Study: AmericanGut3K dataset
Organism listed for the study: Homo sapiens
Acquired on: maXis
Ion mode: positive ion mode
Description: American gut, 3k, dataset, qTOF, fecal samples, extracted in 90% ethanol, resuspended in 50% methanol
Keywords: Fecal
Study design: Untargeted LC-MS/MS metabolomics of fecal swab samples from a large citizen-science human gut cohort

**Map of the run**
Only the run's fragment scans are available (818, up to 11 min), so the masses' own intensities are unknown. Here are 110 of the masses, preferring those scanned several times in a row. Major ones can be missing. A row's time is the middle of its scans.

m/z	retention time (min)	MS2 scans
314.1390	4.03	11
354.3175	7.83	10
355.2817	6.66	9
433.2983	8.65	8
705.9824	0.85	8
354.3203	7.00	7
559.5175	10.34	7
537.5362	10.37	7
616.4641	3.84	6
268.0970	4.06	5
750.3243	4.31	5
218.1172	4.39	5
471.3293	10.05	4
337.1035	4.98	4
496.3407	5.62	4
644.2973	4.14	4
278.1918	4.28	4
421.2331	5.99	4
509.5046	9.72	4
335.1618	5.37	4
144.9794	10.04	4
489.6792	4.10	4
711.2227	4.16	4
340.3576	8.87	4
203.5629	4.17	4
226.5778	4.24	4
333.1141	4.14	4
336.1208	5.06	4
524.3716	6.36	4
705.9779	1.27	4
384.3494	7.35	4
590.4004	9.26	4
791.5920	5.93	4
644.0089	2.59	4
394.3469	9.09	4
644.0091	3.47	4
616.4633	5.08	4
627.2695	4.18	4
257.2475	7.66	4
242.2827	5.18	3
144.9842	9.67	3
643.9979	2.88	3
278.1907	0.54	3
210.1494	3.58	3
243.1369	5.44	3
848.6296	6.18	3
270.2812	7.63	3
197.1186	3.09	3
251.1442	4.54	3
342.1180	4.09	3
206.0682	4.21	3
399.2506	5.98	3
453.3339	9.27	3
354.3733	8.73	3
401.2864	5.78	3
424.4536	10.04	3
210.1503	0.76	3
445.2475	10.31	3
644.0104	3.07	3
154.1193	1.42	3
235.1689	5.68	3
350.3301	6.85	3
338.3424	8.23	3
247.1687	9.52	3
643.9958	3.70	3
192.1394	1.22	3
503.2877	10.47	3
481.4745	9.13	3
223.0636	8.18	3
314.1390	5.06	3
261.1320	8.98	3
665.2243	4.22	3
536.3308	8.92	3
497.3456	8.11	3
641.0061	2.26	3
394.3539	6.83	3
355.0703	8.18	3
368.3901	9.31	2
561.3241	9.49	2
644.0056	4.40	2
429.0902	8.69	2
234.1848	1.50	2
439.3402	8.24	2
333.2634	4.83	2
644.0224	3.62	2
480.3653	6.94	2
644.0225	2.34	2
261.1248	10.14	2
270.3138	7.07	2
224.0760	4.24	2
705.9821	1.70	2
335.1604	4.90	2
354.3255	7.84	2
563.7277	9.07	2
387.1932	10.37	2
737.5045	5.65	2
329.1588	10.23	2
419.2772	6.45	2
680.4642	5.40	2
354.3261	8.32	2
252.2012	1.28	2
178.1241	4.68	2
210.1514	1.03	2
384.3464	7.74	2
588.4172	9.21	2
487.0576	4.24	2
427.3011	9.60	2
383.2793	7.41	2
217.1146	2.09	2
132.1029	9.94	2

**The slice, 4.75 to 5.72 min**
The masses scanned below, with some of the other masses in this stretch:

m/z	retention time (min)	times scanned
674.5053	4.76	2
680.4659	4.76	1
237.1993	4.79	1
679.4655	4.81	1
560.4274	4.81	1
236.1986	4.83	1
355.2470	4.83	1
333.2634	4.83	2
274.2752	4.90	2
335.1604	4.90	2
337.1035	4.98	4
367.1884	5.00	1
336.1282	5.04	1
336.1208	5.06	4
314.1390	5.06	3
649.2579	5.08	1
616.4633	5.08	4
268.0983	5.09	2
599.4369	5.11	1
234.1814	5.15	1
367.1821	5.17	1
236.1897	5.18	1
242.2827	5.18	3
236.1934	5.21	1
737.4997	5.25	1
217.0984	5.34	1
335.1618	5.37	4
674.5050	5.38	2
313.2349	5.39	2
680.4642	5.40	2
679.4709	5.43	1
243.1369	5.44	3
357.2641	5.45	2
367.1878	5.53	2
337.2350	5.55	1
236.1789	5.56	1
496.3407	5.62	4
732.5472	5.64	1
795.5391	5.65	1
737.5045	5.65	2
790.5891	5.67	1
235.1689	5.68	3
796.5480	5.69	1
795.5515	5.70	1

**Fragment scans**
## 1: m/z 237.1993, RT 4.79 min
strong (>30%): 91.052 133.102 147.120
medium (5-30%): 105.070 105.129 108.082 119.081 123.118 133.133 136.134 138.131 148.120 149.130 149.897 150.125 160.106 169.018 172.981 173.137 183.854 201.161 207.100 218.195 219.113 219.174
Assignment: Small ions: 133.133 C6H17N2O+. No confident formula. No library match.

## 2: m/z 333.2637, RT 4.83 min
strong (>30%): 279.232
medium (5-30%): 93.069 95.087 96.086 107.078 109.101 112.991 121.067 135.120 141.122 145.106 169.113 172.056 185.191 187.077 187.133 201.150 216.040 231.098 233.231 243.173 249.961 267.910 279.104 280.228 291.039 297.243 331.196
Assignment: Ion formula probably C18H37O5+. Confidence 0.83. Likely class: Fatty Acyls.
Chance of each structure for C18H36O5 [M+H]+:
Isophloionolic acid, O=C(O)CCCCCCCC(O)C(O)CCCCCCCCO 18%
9,10,13-trihydroxystearic acid, CCCCCC(O)CCC(O)C(O)CCCCCCCC(=O)O 6%
9,10,12-trihydroxyoctadecanoic acid, CCCCCCC(O)CC(O)C(O)CCCCCCCC(=O)O 6%
none of these 70%
Peak assignments:
93.069 C7H9+
109.101 C8H13+
187.133 C10H19O3+
279.232 C18H31O2+ loss of 3 H2O
297.243 C18H33O3+ loss of 2 H2O

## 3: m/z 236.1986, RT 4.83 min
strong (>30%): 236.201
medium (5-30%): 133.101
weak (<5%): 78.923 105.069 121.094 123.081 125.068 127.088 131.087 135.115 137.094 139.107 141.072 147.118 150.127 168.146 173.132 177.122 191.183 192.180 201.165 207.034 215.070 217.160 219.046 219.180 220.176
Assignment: Small ions: 150.127 C10H16N+, 105.069 C8H9+. No confident formula. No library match.

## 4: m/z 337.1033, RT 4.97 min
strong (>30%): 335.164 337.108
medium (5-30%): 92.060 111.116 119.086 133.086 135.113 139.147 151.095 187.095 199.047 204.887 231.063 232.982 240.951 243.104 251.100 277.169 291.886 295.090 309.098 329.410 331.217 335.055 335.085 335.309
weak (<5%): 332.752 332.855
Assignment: Small ions: 139.147 C10H19+, 119.086 C9H11+, 111.116 C8H15+. No confident formula. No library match.

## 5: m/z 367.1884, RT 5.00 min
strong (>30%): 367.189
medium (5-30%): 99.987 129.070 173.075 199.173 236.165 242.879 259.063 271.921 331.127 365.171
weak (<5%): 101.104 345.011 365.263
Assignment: Ion formula probably C21H28NaO4+. This ion alone may not settle the call.

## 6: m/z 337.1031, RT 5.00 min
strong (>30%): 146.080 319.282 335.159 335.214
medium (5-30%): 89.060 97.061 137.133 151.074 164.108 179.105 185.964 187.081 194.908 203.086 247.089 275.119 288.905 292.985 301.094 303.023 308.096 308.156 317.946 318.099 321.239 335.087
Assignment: Small ions: 146.080 C6H12NO3+, 89.060 C4H9O2+. No confident formula. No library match.

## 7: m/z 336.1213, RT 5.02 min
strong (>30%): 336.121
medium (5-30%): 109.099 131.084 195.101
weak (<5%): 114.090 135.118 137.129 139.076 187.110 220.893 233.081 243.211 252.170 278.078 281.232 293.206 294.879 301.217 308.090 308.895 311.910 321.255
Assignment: Composition C18H19NNaO4+; not identified further. This ion alone may not settle the call.

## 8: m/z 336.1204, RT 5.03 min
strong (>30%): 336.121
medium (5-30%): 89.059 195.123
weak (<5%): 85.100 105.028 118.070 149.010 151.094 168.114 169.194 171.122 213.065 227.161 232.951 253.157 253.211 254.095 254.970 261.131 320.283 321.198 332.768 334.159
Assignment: Composition C18H19NNaO4+; not identified further. This ion alone may not settle the call.

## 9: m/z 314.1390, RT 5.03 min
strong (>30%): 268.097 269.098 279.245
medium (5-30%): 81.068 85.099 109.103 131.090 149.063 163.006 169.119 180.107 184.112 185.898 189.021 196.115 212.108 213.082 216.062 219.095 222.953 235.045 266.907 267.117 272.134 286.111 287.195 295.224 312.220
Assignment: Tentatively Coumarin 314, CCOC(=O)c1cc2cc3c4c(c2oc1=O)CCCN4CCC3 (C18H19NO4, [M+H]+).

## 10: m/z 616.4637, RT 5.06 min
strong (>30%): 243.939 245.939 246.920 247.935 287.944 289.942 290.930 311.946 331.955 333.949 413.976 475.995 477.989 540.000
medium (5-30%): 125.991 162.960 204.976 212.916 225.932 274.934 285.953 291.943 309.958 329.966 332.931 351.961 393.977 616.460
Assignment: Ion formula probably C30H66NO11+. A better scan would help confirm this. Much of the strong signal is not assigned to this ion.

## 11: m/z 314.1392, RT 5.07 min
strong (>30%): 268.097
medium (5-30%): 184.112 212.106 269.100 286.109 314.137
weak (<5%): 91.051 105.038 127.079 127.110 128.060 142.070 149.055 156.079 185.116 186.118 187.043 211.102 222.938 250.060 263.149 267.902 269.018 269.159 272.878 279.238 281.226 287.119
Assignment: [M+H]+ of C18H19NO4, probably Coumarin 314, CCOC(=O)c1cc2cc3c4c(c2oc1=O)CCCN4CCC3. A better scan would help confirm this. Confidence 0.82.
Chance of each structure for C18H19NO4 [M+H]+:
Coumarin 314, CCOC(=O)c1cc2cc3c4c(c2oc1=O)CCCN4CCC3 82%
none of these 18%
Peak assignments:
184.112 C13H14N+
212.106 C14H14NO+
268.097 C16H14NO3+ loss of C2H6O
314.137 precursor

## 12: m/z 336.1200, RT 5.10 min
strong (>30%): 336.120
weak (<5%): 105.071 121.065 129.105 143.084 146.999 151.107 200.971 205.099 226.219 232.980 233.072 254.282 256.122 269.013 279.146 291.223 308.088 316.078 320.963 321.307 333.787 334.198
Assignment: Comes out with scan 11, and the two masses fit one molecule, C18H19NO4, as [M+H]+ there and [M+Na]+ here. So this ion is probably C18H19NNaO4+.

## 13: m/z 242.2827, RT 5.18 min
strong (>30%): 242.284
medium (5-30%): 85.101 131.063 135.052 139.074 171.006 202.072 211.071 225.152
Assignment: Composition C16H36N+; not identified further. A better scan would help confirm this.

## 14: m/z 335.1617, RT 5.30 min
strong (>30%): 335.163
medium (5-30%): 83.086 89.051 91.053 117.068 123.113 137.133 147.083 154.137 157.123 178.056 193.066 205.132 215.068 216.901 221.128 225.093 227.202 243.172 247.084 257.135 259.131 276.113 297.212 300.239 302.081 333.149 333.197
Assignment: Ion formula probably C20H24NaO3+. This ion alone may not settle the call.

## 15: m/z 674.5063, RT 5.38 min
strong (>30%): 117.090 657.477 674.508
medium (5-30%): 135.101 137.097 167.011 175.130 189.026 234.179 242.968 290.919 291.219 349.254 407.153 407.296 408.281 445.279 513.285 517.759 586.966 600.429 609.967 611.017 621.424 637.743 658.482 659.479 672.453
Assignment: Ion formula probably C33H72NO12+. A better scan would help confirm this.

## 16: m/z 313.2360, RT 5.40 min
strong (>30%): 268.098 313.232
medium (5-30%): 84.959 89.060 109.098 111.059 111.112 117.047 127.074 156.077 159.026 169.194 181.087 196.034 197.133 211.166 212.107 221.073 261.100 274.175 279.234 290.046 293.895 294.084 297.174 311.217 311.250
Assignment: Small ions: 169.194 C12H25+, 89.060 C4H9O2+. No confident formula. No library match.

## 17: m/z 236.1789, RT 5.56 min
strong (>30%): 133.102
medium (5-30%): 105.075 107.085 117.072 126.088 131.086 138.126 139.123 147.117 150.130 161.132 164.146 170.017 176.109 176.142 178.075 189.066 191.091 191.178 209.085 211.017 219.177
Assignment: No confident formula. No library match.

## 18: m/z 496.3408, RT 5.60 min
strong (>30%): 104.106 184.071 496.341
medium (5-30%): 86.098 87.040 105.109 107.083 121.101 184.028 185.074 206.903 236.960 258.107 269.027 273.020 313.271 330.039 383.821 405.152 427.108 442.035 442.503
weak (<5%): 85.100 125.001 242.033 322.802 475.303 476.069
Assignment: Composition C24H51NO7P+; not identified further.

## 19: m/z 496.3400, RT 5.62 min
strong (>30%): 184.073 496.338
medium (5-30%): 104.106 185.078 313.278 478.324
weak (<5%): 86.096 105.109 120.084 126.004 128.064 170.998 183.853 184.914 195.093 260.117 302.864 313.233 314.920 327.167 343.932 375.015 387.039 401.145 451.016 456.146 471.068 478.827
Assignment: Fragments are those of a lysophosphatidylcholine. Mass fits LPC 16:0, C24H50NO7P, as [M+H]+.
Peak assignments:
104.106 C5H14NO+
184.073 C5H15NO4P+
496.338 precursor

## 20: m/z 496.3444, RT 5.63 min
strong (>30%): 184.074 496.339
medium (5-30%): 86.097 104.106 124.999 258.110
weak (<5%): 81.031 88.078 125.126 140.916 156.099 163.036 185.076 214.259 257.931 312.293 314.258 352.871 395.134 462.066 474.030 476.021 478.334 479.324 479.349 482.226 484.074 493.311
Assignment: Small ions: 104.106 C5H14NO+, 86.097 C5H12N+. No confident formula. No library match.

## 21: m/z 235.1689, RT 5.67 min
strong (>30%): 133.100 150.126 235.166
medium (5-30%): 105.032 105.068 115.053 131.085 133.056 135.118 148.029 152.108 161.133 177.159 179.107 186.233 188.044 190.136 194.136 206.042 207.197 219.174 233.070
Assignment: Precursor loses C4H8 to 179.107. Small ions: 161.133 C12H17+, 133.100 C10H13+, 131.085 C10H11+. No confident formula. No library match.

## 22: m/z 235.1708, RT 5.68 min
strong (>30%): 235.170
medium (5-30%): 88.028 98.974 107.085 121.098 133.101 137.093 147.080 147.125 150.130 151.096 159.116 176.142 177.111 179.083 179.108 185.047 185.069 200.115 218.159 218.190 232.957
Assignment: Ion formula probably C15H23O2+. A better scan would help confirm this.

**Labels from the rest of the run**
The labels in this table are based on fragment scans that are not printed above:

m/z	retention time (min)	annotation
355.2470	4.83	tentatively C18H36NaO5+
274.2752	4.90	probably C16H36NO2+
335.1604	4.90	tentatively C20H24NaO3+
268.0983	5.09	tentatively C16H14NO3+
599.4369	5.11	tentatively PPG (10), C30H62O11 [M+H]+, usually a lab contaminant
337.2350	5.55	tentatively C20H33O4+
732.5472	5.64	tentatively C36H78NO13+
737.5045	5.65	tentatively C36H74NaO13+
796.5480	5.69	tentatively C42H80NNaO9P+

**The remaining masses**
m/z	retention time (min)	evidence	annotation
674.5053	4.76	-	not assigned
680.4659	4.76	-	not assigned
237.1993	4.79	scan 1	not assigned
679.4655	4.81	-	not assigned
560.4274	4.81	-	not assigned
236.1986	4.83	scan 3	not assigned
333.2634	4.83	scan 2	tentatively C18H37O5+
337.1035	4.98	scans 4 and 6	not assigned
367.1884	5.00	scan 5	tentatively C21H28NaO4+
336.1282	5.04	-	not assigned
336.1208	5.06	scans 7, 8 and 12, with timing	probably [M+Na]+ of the molecule that gives 314.1390 (likely Coumarin 314), usually a lab contaminant
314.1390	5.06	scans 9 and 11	likely Coumarin 314, C18H19NO4 [M+H]+, usually a lab contaminant
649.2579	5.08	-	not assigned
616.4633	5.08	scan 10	tentatively C30H66NO11+ (the spectrum may be mixed)
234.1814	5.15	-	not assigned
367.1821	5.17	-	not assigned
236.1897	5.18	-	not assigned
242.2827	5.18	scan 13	probably C16H36N+
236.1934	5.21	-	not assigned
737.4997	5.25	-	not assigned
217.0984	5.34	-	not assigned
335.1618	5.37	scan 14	tentatively C20H24NaO3+
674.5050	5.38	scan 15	tentatively C33H72NO12+
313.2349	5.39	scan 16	not assigned
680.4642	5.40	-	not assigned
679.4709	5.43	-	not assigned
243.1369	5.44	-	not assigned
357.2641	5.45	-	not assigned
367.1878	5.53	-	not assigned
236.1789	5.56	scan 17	not assigned
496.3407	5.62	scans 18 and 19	LPC 16:0, C24H50NO7P [M+H]+
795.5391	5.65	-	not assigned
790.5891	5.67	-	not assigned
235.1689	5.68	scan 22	tentatively C15H23O2+
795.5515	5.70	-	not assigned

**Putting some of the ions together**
- At 5.06 min, 2 masses probably come from one molecule, likely Coumarin 314 (C18H19NO4), usually a lab contaminant: 314.1390 [M+H]+ and 336.1208 [M+Na]+.